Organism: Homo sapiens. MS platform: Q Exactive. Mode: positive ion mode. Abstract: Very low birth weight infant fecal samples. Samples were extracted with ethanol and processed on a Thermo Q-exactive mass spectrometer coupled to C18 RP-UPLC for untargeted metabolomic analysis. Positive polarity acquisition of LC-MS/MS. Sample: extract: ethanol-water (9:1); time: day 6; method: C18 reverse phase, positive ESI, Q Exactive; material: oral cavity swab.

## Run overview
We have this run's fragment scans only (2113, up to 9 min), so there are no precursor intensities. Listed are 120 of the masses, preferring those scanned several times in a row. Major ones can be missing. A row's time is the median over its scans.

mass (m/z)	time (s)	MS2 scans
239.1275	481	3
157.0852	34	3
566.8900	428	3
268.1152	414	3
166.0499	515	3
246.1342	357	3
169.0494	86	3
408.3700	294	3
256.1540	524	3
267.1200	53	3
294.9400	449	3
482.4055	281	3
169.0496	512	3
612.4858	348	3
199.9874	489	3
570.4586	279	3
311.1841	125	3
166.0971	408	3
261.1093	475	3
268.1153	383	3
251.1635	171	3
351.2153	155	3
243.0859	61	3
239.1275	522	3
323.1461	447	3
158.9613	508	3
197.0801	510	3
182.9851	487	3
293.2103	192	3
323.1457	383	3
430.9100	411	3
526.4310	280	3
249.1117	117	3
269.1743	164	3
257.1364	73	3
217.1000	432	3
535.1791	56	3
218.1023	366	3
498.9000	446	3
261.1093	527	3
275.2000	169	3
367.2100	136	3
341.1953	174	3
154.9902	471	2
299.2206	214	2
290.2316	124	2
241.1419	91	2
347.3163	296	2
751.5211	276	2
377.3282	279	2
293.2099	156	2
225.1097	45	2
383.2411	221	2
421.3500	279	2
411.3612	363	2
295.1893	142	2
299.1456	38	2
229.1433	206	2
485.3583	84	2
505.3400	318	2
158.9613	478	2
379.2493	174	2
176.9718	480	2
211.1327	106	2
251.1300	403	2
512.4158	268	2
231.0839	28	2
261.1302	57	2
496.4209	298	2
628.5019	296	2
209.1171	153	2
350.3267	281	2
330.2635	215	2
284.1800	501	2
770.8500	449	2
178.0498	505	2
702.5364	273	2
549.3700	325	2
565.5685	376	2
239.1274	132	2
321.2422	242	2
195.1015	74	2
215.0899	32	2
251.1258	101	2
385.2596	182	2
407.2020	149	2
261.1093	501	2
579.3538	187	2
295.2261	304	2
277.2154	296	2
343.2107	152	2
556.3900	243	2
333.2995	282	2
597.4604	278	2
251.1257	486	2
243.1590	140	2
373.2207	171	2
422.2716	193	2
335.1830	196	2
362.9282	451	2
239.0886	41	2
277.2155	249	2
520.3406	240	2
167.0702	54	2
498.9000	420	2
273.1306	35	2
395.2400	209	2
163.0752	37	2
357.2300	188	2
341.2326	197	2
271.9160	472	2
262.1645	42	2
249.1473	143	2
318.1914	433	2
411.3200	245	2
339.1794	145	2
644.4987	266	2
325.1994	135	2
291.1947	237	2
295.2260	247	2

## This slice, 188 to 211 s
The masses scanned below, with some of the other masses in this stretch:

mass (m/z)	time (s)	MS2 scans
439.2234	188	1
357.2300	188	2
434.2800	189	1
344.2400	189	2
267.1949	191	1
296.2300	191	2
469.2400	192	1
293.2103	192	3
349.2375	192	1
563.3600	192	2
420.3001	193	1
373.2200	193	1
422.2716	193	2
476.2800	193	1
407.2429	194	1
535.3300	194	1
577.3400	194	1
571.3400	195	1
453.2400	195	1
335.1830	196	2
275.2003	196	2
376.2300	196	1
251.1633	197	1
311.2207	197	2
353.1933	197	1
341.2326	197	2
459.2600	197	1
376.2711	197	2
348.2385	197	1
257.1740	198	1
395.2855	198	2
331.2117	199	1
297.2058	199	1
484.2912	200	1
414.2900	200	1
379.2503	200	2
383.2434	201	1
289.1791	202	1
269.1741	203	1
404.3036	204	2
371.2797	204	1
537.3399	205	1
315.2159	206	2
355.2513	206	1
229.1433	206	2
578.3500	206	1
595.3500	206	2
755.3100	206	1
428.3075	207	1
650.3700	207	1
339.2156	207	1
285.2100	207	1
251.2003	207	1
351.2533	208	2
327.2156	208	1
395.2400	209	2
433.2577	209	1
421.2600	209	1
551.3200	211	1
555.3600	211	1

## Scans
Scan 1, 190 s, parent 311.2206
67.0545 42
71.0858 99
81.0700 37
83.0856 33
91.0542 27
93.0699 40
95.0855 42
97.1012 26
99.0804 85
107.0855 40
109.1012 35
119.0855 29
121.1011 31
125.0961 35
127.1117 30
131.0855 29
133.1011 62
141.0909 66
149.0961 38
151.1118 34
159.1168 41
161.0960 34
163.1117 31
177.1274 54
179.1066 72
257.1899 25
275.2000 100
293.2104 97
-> Composition C18H31O4+; not identified further.
Peak assignments:
  m/z 67.0545 C5H7+
  m/z 71.0858 C5H11+
  m/z 81.0700 C6H9+
  m/z 83.0856 C6H11+
  m/z 91.0542 C7H7+
  m/z 93.0699 C7H9+
  m/z 95.0855 C7H11+
  m/z 97.1012 C7H13+
  m/z 99.0804 C6H11O+
  m/z 107.0855 C8H11+
  m/z 109.1012 C8H13+
  m/z 119.0855 C9H11+
  m/z 127.1117 C8H15O+
  m/z 131.0855 C10H11+
  m/z 141.0909 C8H13O2+
  m/z 151.1118 C10H15O+
  m/z 159.1168 C12H15+
  m/z 161.0960 C11H13O+
  m/z 163.1117 C11H15O+
  m/z 177.1274 C12H17O+
  m/z 179.1066 C11H15O2+
  m/z 257.1899 C18H25O+ (loss of 3 H2O)
  m/z 275.2000 C18H27O2+ (loss of 2 H2O)
  m/z 293.2104 C18H29O3+ (loss of H2O)

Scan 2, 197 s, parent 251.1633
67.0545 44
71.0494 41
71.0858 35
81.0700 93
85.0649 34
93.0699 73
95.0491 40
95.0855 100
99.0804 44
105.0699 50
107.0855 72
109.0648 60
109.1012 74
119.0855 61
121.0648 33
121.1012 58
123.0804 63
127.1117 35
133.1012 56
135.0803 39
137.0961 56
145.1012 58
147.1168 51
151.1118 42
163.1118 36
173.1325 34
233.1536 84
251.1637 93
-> Composition C15H23O3+; not identified further.
Peak assignments:
  m/z 67.0545 C5H7+
  m/z 71.0494 C4H7O+
  m/z 71.0858 C5H11+
  m/z 81.0700 C6H9+
  m/z 85.0649 C5H9O+
  m/z 93.0699 C7H9+
  m/z 95.0491 C6H7O+
  m/z 95.0855 C7H11+
  m/z 99.0804 C6H11O+
  m/z 105.0699 C8H9+
  m/z 107.0855 C8H11+
  m/z 109.0648 C7H9O+
  m/z 109.1012 C8H13+
  m/z 119.0855 C9H11+
  m/z 121.0648 C8H9O+
  m/z 127.1117 C8H15O+
  m/z 137.0961 C9H13O+
  m/z 145.1012 C11H13+
  m/z 147.1168 C11H15+
  m/z 151.1118 C10H15O+
  m/z 163.1118 C11H15O+ (loss of C4H8O2)
  m/z 173.1325 C13H17+ (loss of C2H6O3)
  m/z 233.1536 C15H21O2+ (loss of H2O)
  m/z 251.1637 precursor

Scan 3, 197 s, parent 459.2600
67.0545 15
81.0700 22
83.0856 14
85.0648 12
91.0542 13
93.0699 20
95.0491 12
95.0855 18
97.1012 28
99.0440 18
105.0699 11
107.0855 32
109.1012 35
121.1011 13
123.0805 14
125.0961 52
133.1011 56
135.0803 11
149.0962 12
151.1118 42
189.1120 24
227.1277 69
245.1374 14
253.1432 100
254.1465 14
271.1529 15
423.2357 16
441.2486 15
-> Composition C23H39O9+; not identified further.
Peak assignments:
  m/z 67.0545 C5H7+
  m/z 81.0700 C6H9+
  m/z 83.0856 C6H11+
  m/z 85.0648 C5H9O+
  m/z 91.0542 C7H7+
  m/z 93.0699 C7H9+
  m/z 95.0491 C6H7O+
  m/z 95.0855 C7H11+
  m/z 97.1012 C7H13+
  m/z 99.0440 C5H7O2+
  m/z 105.0699 C8H9+
  m/z 107.0855 C8H11+
  m/z 109.1012 C8H13+
  m/z 151.1118 C10H15O+
  m/z 189.1120 C9H17O4+
  m/z 227.1277 C12H19O4+
  m/z 245.1374 C12H21O5+
  m/z 253.1432 C14H21O4+
  m/z 271.1529 C14H23O5+
  m/z 423.2357 C23H35O7+ (loss of 2 H2O)
  m/z 441.2486 C23H37O8+ (loss of H2O)

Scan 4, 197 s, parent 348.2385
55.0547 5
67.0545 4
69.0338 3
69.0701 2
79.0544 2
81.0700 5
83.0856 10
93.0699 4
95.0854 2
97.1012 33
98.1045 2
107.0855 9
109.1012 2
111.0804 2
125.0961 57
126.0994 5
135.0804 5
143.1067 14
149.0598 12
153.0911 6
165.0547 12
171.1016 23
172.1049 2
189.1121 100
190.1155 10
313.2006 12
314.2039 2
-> C17H34NO6+; most likely C17H30O6 as [M+NH4]+. No structure assigned.
Peak assignments:
  m/z 55.0547 C4H7+
  m/z 81.0700 C6H9+
  m/z 83.0856 C6H11+
  m/z 97.1012 C7H13+
  m/z 107.0855 C8H11+
  m/z 143.1067 C8H15O2+
  m/z 149.0598 C9H9O2+
  m/z 153.0911 C9H13O2+
  m/z 165.0547 C9H9O3+
  m/z 171.1016 C9H15O3+
  m/z 189.1121 C9H17O4+
  m/z 313.2006 C17H29O5+ (loss of H2O + NH3)

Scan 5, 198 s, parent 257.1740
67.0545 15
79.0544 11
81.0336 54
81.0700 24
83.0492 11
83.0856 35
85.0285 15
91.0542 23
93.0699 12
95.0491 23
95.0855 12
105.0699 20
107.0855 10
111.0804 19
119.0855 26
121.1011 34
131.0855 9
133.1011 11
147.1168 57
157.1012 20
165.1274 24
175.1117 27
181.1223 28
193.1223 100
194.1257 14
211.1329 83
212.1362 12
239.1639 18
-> C14H25O4+; most likely C14H24O4 as [M+H]+. No structure assigned.
Peak assignments:
  m/z 67.0545 C5H7+
  m/z 79.0544 C6H7+
  m/z 81.0336 C5H5O+
  m/z 81.0700 C6H9+
  m/z 83.0492 C5H7O+
  m/z 83.0856 C6H11+
  m/z 85.0285 C4H5O2+
  m/z 91.0542 C7H7+
  m/z 93.0699 C7H9+
  m/z 95.0491 C6H7O+
  m/z 95.0855 C7H11+
  m/z 105.0699 C8H9+
  m/z 107.0855 C8H11+
  m/z 111.0804 C7H11O+
  m/z 119.0855 C9H11+
  m/z 131.0855 C10H11+
  m/z 147.1168 C11H15+
  m/z 157.1012 C12H13+
  m/z 165.1274 C11H17O+ (loss of C3H8O3)
  m/z 175.1117 C12H15O+
  m/z 181.1223 C11H17O2+ (loss of C3H8O2)
  m/z 193.1223 C12H17O2+
  m/z 211.1329 C12H19O3+ (loss of C2H6O)
  m/z 239.1639 C14H23O3+ (loss of H2O)

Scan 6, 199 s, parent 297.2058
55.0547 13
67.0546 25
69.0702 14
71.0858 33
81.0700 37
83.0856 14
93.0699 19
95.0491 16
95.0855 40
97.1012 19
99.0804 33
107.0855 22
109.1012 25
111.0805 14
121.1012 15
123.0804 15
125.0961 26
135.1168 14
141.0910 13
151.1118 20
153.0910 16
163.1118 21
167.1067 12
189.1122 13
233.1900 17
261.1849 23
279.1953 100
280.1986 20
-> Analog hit: FA 18:3;O | [M+H]+ | delta +1.9793 | +O -CH2. Likely C17H28O4, observed as [M+H]+. The scaffold is a hypothesis.
Peak assignments:
  m/z 55.0547 C4H7+
  m/z 67.0546 C5H7+
  m/z 69.0702 C5H9+
  m/z 71.0858 C5H11+
  m/z 81.0700 C6H9+
  m/z 83.0856 C6H11+
  m/z 93.0699 C7H9+
  m/z 95.0491 C6H7O+
  m/z 95.0855 C7H11+
  m/z 97.1012 C7H13+
  m/z 99.0804 C6H11O+
  m/z 107.0855 C8H11+
  m/z 109.1012 C8H13+
  m/z 111.0805 C7H11O+
  m/z 135.1168 C10H15+
  m/z 151.1118 C10H15O+
  m/z 153.0910 C9H13O2+
  m/z 163.1118 C11H15O+
  m/z 167.1067 C10H15O2+
  m/z 279.1953 C17H27O3+ (loss of H2O)

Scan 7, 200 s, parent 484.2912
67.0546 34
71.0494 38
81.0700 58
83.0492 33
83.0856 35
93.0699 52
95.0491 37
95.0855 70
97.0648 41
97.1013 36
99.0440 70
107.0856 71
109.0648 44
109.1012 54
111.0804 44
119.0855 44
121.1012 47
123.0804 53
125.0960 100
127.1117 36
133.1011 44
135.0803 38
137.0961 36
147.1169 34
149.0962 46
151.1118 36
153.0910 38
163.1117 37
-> Ion formula probably C25H42NO8+.
Peak assignments:
  m/z 67.0546 C5H7+
  m/z 71.0494 C4H7O+
  m/z 81.0700 C6H9+
  m/z 83.0492 C5H7O+
  m/z 83.0856 C6H11+
  m/z 93.0699 C7H9+
  m/z 95.0491 C6H7O+
  m/z 95.0855 C7H11+
  m/z 97.0648 C6H9O+
  m/z 97.1013 C7H13+
  m/z 99.0440 C5H7O2+
  m/z 107.0856 C8H11+
  m/z 109.0648 C7H9O+
  m/z 109.1012 C8H13+
  m/z 111.0804 C7H11O+
  m/z 119.0855 C9H11+
  m/z 127.1117 C8H15O+
  m/z 137.0961 C9H13O+
  m/z 147.1169 C11H15+
  m/z 151.1118 C10H15O+
  m/z 153.0910 C9H13O2+
  m/z 163.1117 C11H15O+

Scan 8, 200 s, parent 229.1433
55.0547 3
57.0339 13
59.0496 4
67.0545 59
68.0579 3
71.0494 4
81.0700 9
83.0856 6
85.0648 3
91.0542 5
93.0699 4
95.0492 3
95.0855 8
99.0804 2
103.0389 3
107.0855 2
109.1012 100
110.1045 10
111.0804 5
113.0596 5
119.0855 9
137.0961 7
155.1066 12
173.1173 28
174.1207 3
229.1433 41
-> C12H21O4+; most likely C12H20O4 as [M+H]+. No structure assigned.
Peak assignments:
  m/z 57.0339 C3H5O+
  m/z 67.0545 C5H7+
  m/z 71.0494 C4H7O+
  m/z 81.0700 C6H9+
  m/z 83.0856 C6H11+
  m/z 91.0542 C7H7+
  m/z 93.0699 C7H9+
  m/z 95.0855 C7H11+
  m/z 109.1012 C8H13+
  m/z 111.0804 C7H11O+
  m/z 113.0596 C6H9O2+
  m/z 119.0855 C9H11+
  m/z 137.0961 C9H13O+ (loss of C3H8O3)
  m/z 155.1066 C9H15O2+ (loss of C3H6O2)
  m/z 173.1173 C9H17O3+ (loss of C3H4O)
  m/z 229.1433 precursor

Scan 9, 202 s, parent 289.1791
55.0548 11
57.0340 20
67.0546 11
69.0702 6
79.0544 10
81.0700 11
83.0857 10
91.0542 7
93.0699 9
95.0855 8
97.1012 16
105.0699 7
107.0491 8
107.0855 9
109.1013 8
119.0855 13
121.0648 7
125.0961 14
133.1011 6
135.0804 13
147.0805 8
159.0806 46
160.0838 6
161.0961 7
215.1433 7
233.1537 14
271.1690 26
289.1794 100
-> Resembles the [M+H-H2O]+ spectrum of FA 18:4;O (m/z 275.2006); the precursor differs by +O -H2. That gives C18H25O3+. The formula is firmer than the structure.
Peak assignments:
  m/z 55.0548 C4H7+
  m/z 57.0340 C3H5O+
  m/z 67.0546 C5H7+
  m/z 69.0702 C5H9+
  m/z 79.0544 C6H7+
  m/z 81.0700 C6H9+
  m/z 83.0857 C6H11+
  m/z 91.0542 C7H7+
  m/z 93.0699 C7H9+
  m/z 95.0855 C7H11+
  m/z 97.1012 C7H13+
  m/z 105.0699 C8H9+
  m/z 107.0491 C7H7O+
  m/z 107.0855 C8H11+
  m/z 109.1013 C8H13+
  m/z 119.0855 C9H11+
  m/z 121.0648 C8H9O+
  m/z 147.0805 C10H11O+
  m/z 159.0806 C11H11O+
  m/z 161.0961 C11H13O+
  m/z 233.1537 C15H21O2+ (loss of C3H4O)
  m/z 271.1690 C18H23O2+ (loss of H2O)
  m/z 289.1794 precursor

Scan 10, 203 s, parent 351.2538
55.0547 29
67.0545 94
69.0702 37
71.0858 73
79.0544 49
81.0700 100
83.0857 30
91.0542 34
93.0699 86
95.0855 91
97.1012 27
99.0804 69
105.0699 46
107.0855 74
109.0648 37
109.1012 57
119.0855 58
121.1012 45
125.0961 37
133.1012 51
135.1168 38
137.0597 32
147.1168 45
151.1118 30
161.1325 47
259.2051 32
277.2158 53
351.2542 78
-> Composition C21H35O4+; not identified further.
Peak assignments:
  m/z 55.0547 C4H7+
  m/z 67.0545 C5H7+
  m/z 69.0702 C5H9+
  m/z 71.0858 C5H11+
  m/z 79.0544 C6H7+
  m/z 81.0700 C6H9+
  m/z 83.0857 C6H11+
  m/z 91.0542 C7H7+
  m/z 93.0699 C7H9+
  m/z 95.0855 C7H11+
  m/z 97.1012 C7H13+
  m/z 99.0804 C6H11O+
  m/z 105.0699 C8H9+
  m/z 107.0855 C8H11+
  m/z 109.0648 C7H9O+
  m/z 109.1012 C8H13+
  m/z 119.0855 C9H11+
  m/z 135.1168 C10H15+
  m/z 137.0597 C8H9O2+
  m/z 147.1168 C11H15+
  m/z 151.1118 C10H15O+
  m/z 161.1325 C12H17+
  m/z 259.2051 C18H27O+ (loss of C3H8O3)
  m/z 277.2158 C18H29O2+ (loss of C3H6O2)
  m/z 351.2542 precursor

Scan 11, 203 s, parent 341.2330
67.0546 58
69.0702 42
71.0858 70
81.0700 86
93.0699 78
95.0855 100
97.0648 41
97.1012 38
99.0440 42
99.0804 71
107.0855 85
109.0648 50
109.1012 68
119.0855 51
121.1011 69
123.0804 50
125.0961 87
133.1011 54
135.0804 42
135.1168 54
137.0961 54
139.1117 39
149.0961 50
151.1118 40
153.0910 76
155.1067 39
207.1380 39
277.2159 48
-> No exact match. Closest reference: FA 18:2;O ([M+H]+ 297.2424), shifted by +43.9898 (+CO2). So [M+H]+ of C19H32O5. The scaffold is a hypothesis.
Peak assignments:
  m/z 67.0546 C5H7+
  m/z 69.0702 C5H9+
  m/z 71.0858 C5H11+
  m/z 81.0700 C6H9+
  m/z 93.0699 C7H9+
  m/z 95.0855 C7H11+
  m/z 97.0648 C6H9O+
  m/z 97.1012 C7H13+
  m/z 99.0440 C5H7O2+
  m/z 99.0804 C6H11O+
  m/z 107.0855 C8H11+
  m/z 109.1012 C8H13+
  m/z 119.0855 C9H11+
  m/z 135.1168 C10H15+
  m/z 139.1117 C9H15O+
  m/z 153.0910 C9H13O2+
  m/z 155.1067 C9H15O2+
  m/z 207.1380 C13H19O2+

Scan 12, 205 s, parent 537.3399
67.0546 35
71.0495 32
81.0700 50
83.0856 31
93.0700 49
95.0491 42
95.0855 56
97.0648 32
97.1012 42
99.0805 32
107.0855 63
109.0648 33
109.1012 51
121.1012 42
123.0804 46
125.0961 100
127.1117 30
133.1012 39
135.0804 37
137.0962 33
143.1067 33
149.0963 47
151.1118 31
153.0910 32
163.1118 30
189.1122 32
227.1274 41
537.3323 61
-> Fragments with one fitting formula: 109.1012 C8H13+, 107.0855 C8H11+, 97.1012 C7H13+, 95.0855 C7H11+, 93.0700 C7H9+, 83.0856 C6H11+, 81.0700 C6H9+, 67.0546 C5H7+. Ranked ion formulas (unconfirmed): C30H49O8+ 0.32. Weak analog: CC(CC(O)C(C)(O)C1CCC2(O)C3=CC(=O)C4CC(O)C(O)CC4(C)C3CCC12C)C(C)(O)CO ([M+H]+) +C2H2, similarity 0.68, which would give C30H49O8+.

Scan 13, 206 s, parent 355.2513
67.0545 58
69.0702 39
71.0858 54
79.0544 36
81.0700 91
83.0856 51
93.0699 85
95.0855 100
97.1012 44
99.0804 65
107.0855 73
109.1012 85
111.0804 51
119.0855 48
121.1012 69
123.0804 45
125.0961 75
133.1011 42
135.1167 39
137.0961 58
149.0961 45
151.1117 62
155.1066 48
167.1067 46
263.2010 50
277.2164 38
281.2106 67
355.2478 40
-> Ion formula probably C20H35O5+.
Peak assignments:
  m/z 67.0545 C5H7+
  m/z 69.0702 C5H9+
  m/z 71.0858 C5H11+
  m/z 79.0544 C6H7+
  m/z 81.0700 C6H9+
  m/z 83.0856 C6H11+
  m/z 93.0699 C7H9+
  m/z 95.0855 C7H11+
  m/z 97.1012 C7H13+
  m/z 99.0804 C6H11O+
  m/z 107.0855 C8H11+
  m/z 109.1012 C8H13+
  m/z 111.0804 C7H11O+
  m/z 119.0855 C9H11+
  m/z 135.1167 C10H15+
  m/z 137.0961 C9H13O+
  m/z 151.1117 C10H15O+
  m/z 155.1066 C9H15O2+
  m/z 167.1067 C10H15O2+
  m/z 263.2010 C17H27O2+ (loss of C3H8O3)
  m/z 277.2164 C18H29O2+ (loss of C2H6O3)
  m/z 281.2106 C17H29O3+ (loss of C3H6O2)
  m/z 355.2478 precursor

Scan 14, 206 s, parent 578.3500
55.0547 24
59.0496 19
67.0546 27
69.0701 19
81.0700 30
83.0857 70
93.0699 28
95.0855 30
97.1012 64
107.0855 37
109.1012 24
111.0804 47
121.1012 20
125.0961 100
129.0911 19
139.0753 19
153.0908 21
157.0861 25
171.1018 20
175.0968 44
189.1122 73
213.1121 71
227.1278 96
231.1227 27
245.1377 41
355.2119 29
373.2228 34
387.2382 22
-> Ion formula probably C28H52NO11+.
Peak assignments:
  m/z 55.0547 C4H7+
  m/z 59.0496 C3H7O+
  m/z 67.0546 C5H7+
  m/z 69.0701 C5H9+
  m/z 81.0700 C6H9+
  m/z 83.0857 C6H11+
  m/z 93.0699 C7H9+
  m/z 95.0855 C7H11+
  m/z 97.1012 C7H13+
  m/z 107.0855 C8H11+
  m/z 109.1012 C8H13+
  m/z 111.0804 C7H11O+
  m/z 129.0911 C7H13O2+
  m/z 139.0753 C8H11O2+
  m/z 153.0908 C9H13O2+
  m/z 157.0861 C8H13O3+
  m/z 171.1018 C9H15O3+
  m/z 175.0968 C8H15O4+
  m/z 189.1122 C9H17O4+
  m/z 213.1121 C11H17O4+
  m/z 227.1278 C12H19O4+
  m/z 231.1227 C11H19O5+
  m/z 245.1377 C12H21O5+
  m/z 355.2119 C19H31O6+
  m/z 373.2228 C19H33O7+
  m/z 387.2382 C20H35O7+

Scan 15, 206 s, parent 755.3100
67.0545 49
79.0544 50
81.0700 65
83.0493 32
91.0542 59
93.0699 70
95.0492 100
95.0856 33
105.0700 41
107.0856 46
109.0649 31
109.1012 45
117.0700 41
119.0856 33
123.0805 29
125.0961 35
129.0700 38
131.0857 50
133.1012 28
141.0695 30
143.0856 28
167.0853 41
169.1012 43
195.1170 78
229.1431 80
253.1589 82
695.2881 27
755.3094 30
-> Ion formula probably C34H52NaO17+. This ion alone may not settle the call.
Peak assignments:
  m/z 67.0545 C5H7+
  m/z 79.0544 C6H7+
  m/z 81.0700 C6H9+
  m/z 83.0493 C5H7O+
  m/z 91.0542 C7H7+
  m/z 93.0699 C7H9+
  m/z 95.0492 C6H7O+
  m/z 95.0856 C7H11+
  m/z 105.0700 C8H9+
  m/z 107.0856 C8H11+
  m/z 109.0649 C7H9O+
  m/z 109.1012 C8H13+
  m/z 117.0700 C9H9+
  m/z 119.0856 C9H11+
  m/z 129.0700 C10H9+
  m/z 131.0857 C10H11+
  m/z 141.0695 C11H9+
  m/z 143.0856 C11H11+
  m/z 167.0853 C13H11+
  m/z 169.1012 C13H13+
  m/z 195.1170 C15H15+
  m/z 229.1431 C12H21O4+
  m/z 253.1589 C18H21O+
  m/z 695.2881 C32H48NaO15+ (loss of C2H4O2)
  m/z 755.3094 precursor

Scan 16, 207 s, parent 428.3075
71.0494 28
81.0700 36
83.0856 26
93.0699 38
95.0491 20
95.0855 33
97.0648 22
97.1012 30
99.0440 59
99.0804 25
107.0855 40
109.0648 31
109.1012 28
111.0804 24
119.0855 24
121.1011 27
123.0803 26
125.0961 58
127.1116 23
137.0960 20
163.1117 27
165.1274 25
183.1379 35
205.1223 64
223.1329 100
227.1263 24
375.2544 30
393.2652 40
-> Fragments with one fitting formula: 119.0855 C9H11+, 109.1012 C8H13+, 107.0855 C8H11+, 97.1012 C7H13+, 95.0855 C7H11+, 93.0699 C7H9+, 83.0856 C6H11+, 81.0700 C6H9+.

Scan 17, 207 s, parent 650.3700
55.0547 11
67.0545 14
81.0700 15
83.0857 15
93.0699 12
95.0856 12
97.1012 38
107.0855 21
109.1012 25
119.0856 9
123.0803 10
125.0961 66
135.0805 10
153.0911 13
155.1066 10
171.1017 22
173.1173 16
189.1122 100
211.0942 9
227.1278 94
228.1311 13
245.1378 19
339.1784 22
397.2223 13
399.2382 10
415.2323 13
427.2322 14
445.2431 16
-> Ion formula probably C31H56NO13+.
Peak assignments:
  m/z 55.0547 C4H7+
  m/z 67.0545 C5H7+
  m/z 81.0700 C6H9+
  m/z 83.0857 C6H11+
  m/z 93.0699 C7H9+
  m/z 95.0856 C7H11+
  m/z 97.1012 C7H13+
  m/z 107.0855 C8H11+
  m/z 109.1012 C8H13+
  m/z 119.0856 C9H11+
  m/z 153.0911 C9H13O2+
  m/z 155.1066 C9H15O2+
  m/z 171.1017 C9H15O3+
  m/z 173.1173 C9H17O3+
  m/z 189.1122 C9H17O4+
  m/z 227.1278 C12H19O4+
  m/z 245.1378 C12H21O5+
  m/z 339.1784 C18H27O6+
  m/z 397.2223 C21H33O7+
  m/z 399.2382 C21H35O7+
  m/z 415.2323 C21H35O8+
  m/z 427.2322 C22H35O8+
  m/z 445.2431 C22H37O9+

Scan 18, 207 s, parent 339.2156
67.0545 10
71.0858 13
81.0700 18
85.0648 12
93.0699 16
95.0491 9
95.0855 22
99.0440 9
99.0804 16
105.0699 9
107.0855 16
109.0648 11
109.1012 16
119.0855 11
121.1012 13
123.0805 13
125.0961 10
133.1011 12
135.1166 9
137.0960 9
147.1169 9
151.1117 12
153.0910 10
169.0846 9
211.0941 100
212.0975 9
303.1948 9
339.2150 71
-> C19H31O5+; most likely C19H30O5 as [M+H]+. No structure assigned. This scan alone may not settle the call.
Possible structures for C19H30O5 [M+H]+ (probability):
  idebenone, COC1=C(OC)C(=O)C(CCCCCCCCCCO)=C(C)C1=O 0.22
  other 0.78
Peak assignments:
  m/z 67.0545 C5H7+
  m/z 71.0858 C5H11+
  m/z 81.0700 C6H9+
  m/z 85.0648 C5H9O+
  m/z 93.0699 C7H9+
  m/z 95.0491 C6H7O+
  m/z 95.0855 C7H11+
  m/z 99.0440 C5H7O2+
  m/z 99.0804 C6H11O+
  m/z 105.0699 C8H9+
  m/z 107.0855 C8H11+
  m/z 109.0648 C7H9O+
  m/z 109.1012 C8H13+
  m/z 119.0855 C9H11+
  m/z 135.1166 C10H15+
  m/z 137.0960 C9H13O+
  m/z 147.1169 C11H15+
  m/z 151.1117 C10H15O+
  m/z 153.0910 C9H13O2+
  m/z 169.0846 C9H13O3+
  m/z 303.1948 C19H27O3+ (loss of 2 H2O)
  m/z 339.2150 precursor

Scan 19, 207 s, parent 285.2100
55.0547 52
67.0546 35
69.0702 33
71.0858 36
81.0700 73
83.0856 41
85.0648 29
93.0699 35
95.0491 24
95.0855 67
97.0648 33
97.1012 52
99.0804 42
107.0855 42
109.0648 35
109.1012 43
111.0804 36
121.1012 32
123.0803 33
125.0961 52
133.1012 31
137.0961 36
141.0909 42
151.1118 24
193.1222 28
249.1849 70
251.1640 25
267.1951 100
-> Fragments with one fitting formula: 109.1012 C8H13+, 107.0855 C8H11+, 97.1012 C7H13+, 95.0855 C7H11+, 93.0699 C7H9+, 83.0856 C6H11+, 81.0700 C6H9+, 71.0858 C5H11+, 69.0702 C5H9+, 67.0546 C5H7+, 55.0547 C4H7+.

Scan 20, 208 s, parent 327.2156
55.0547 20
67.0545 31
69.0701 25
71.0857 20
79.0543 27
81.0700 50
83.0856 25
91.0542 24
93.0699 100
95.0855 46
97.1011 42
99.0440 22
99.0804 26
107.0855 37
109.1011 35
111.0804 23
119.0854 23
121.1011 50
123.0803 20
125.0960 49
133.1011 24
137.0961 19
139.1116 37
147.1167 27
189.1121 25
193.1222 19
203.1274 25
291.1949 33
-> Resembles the [M+H-H2O]+ spectrum of FA 18:3;O2 (m/z 293.2111); the precursor differs by +H2O2. That gives C18H31O5+. Probably two hydroxyls across a double bond; the site is not known. The formula is firmer than the structure.
Peak assignments:
  m/z 55.0547 C4H7+
  m/z 67.0545 C5H7+
  m/z 69.0701 C5H9+
  m/z 79.0543 C6H7+
  m/z 81.0700 C6H9+
  m/z 83.0856 C6H11+
  m/z 91.0542 C7H7+
  m/z 93.0699 C7H9+
  m/z 95.0855 C7H11+
  m/z 97.1011 C7H13+
  m/z 107.0855 C8H11+
  m/z 109.1011 C8H13+
  m/z 111.0804 C7H11O+
  m/z 119.0854 C9H11+
  m/z 137.0961 C9H13O+
  m/z 147.1167 C11H15+
  m/z 193.1222 C12H17O2+

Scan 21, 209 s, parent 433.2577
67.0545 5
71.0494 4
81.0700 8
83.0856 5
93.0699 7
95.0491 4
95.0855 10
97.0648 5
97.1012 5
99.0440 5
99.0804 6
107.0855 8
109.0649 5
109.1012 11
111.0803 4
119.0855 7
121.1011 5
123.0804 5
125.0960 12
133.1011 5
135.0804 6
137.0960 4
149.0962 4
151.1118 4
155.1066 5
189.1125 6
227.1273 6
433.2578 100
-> Ion formula probably C23H38NaO6+. This ion alone may not settle the call.
Peak assignments:
  m/z 67.0545 C5H7+
  m/z 71.0494 C4H7O+
  m/z 81.0700 C6H9+
  m/z 83.0856 C6H11+
  m/z 93.0699 C7H9+
  m/z 95.0491 C6H7O+
  m/z 95.0855 C7H11+
  m/z 97.0648 C6H9O+
  m/z 97.1012 C7H13+
  m/z 99.0440 C5H7O2+
  m/z 99.0804 C6H11O+
  m/z 107.0855 C8H11+
  m/z 109.0649 C7H9O+
  m/z 109.1012 C8H13+
  m/z 111.0803 C7H11O+
  m/z 119.0855 C9H11+
  m/z 137.0960 C9H13O+
  m/z 151.1118 C10H15O+
  m/z 155.1066 C9H15O2+
  m/z 189.1125 C9H17O4+
  m/z 227.1273 C12H19O4+
  m/z 433.2578 precursor

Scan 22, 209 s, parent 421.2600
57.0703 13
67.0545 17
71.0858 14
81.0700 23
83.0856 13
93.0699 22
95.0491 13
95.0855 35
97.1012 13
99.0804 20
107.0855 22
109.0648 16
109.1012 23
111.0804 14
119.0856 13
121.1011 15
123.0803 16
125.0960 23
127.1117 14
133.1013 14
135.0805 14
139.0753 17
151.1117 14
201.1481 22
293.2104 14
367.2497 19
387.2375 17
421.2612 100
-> Composition C24H37O6+; not identified further.
Peak assignments:
  m/z 57.0703 C4H9+
  m/z 67.0545 C5H7+
  m/z 71.0858 C5H11+
  m/z 81.0700 C6H9+
  m/z 83.0856 C6H11+
  m/z 93.0699 C7H9+
  m/z 95.0491 C6H7O+
  m/z 95.0855 C7H11+
  m/z 97.1012 C7H13+
  m/z 99.0804 C6H11O+
  m/z 107.0855 C8H11+
  m/z 109.0648 C7H9O+
  m/z 109.1012 C8H13+
  m/z 111.0804 C7H11O+
  m/z 119.0856 C9H11+
  m/z 127.1117 C8H15O+
  m/z 139.0753 C8H11O2+
  m/z 151.1117 C10H15O+
  m/z 201.1481 C11H21O3+
  m/z 293.2104 C18H29O3+
  m/z 367.2497 C21H35O5+ (loss of C3H2O)
  m/z 421.2612 precursor

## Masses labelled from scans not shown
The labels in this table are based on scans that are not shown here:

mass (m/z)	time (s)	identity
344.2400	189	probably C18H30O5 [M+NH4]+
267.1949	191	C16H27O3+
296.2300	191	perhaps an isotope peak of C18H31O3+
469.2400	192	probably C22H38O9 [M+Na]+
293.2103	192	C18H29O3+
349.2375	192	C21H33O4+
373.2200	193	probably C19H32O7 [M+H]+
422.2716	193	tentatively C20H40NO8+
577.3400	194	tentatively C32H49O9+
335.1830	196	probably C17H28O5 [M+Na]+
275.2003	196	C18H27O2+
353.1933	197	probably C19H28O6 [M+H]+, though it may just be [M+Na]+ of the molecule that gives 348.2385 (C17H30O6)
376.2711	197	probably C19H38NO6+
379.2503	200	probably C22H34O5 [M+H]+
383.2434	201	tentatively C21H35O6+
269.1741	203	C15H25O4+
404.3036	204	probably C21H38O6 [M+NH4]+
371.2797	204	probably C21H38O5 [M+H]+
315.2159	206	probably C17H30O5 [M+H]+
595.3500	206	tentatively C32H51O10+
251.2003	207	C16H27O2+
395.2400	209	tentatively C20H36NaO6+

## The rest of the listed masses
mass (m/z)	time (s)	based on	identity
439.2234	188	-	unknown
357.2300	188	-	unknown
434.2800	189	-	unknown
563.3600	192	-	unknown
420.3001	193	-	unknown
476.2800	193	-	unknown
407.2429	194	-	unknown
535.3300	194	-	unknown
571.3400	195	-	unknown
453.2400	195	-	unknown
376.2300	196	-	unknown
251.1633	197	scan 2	C15H23O3+
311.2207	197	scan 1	C18H31O4+
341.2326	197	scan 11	probably C19H32O5 [M+H]+
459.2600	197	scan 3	C23H39O9+
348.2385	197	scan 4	probably C17H30O6 [M+NH4]+
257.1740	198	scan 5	probably C14H24O4 [M+H]+
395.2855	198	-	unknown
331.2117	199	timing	probably [M+H]+ of the molecule that gives 348.2385 (C17H30O6)
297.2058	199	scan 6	probably C17H28O4 [M+H]+
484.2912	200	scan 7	tentatively C25H42NO8+
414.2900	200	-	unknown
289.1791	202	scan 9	C18H25O3+
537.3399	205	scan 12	unknown
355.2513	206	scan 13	tentatively C20H35O5+
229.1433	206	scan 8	probably C12H20O4 [M+H]+
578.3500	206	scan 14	tentatively C28H52NO11+
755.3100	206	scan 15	tentatively C34H52NaO17+
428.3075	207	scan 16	unknown
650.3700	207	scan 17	tentatively C31H56NO13+
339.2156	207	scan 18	probably C19H30O5 [M+H]+
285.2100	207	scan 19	unknown
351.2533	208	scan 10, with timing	probably [M+H-2H2O]+ of the molecule that gives 404.3036 (C21H38O6)
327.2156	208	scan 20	C18H31O5+
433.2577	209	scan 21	tentatively C23H38NaO6+
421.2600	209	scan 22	C24H37O6+
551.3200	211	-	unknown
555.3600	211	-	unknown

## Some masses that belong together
- At 197 s, 2 masses probably come from one molecule, C17H30O6: 348.2385 [M+NH4]+ and 331.2117 [M+H]+.
- At 204 s, 2 masses probably come from one molecule, C21H38O6: 404.3036 [M+NH4]+ and 351.2533 [M+H-2H2O]+.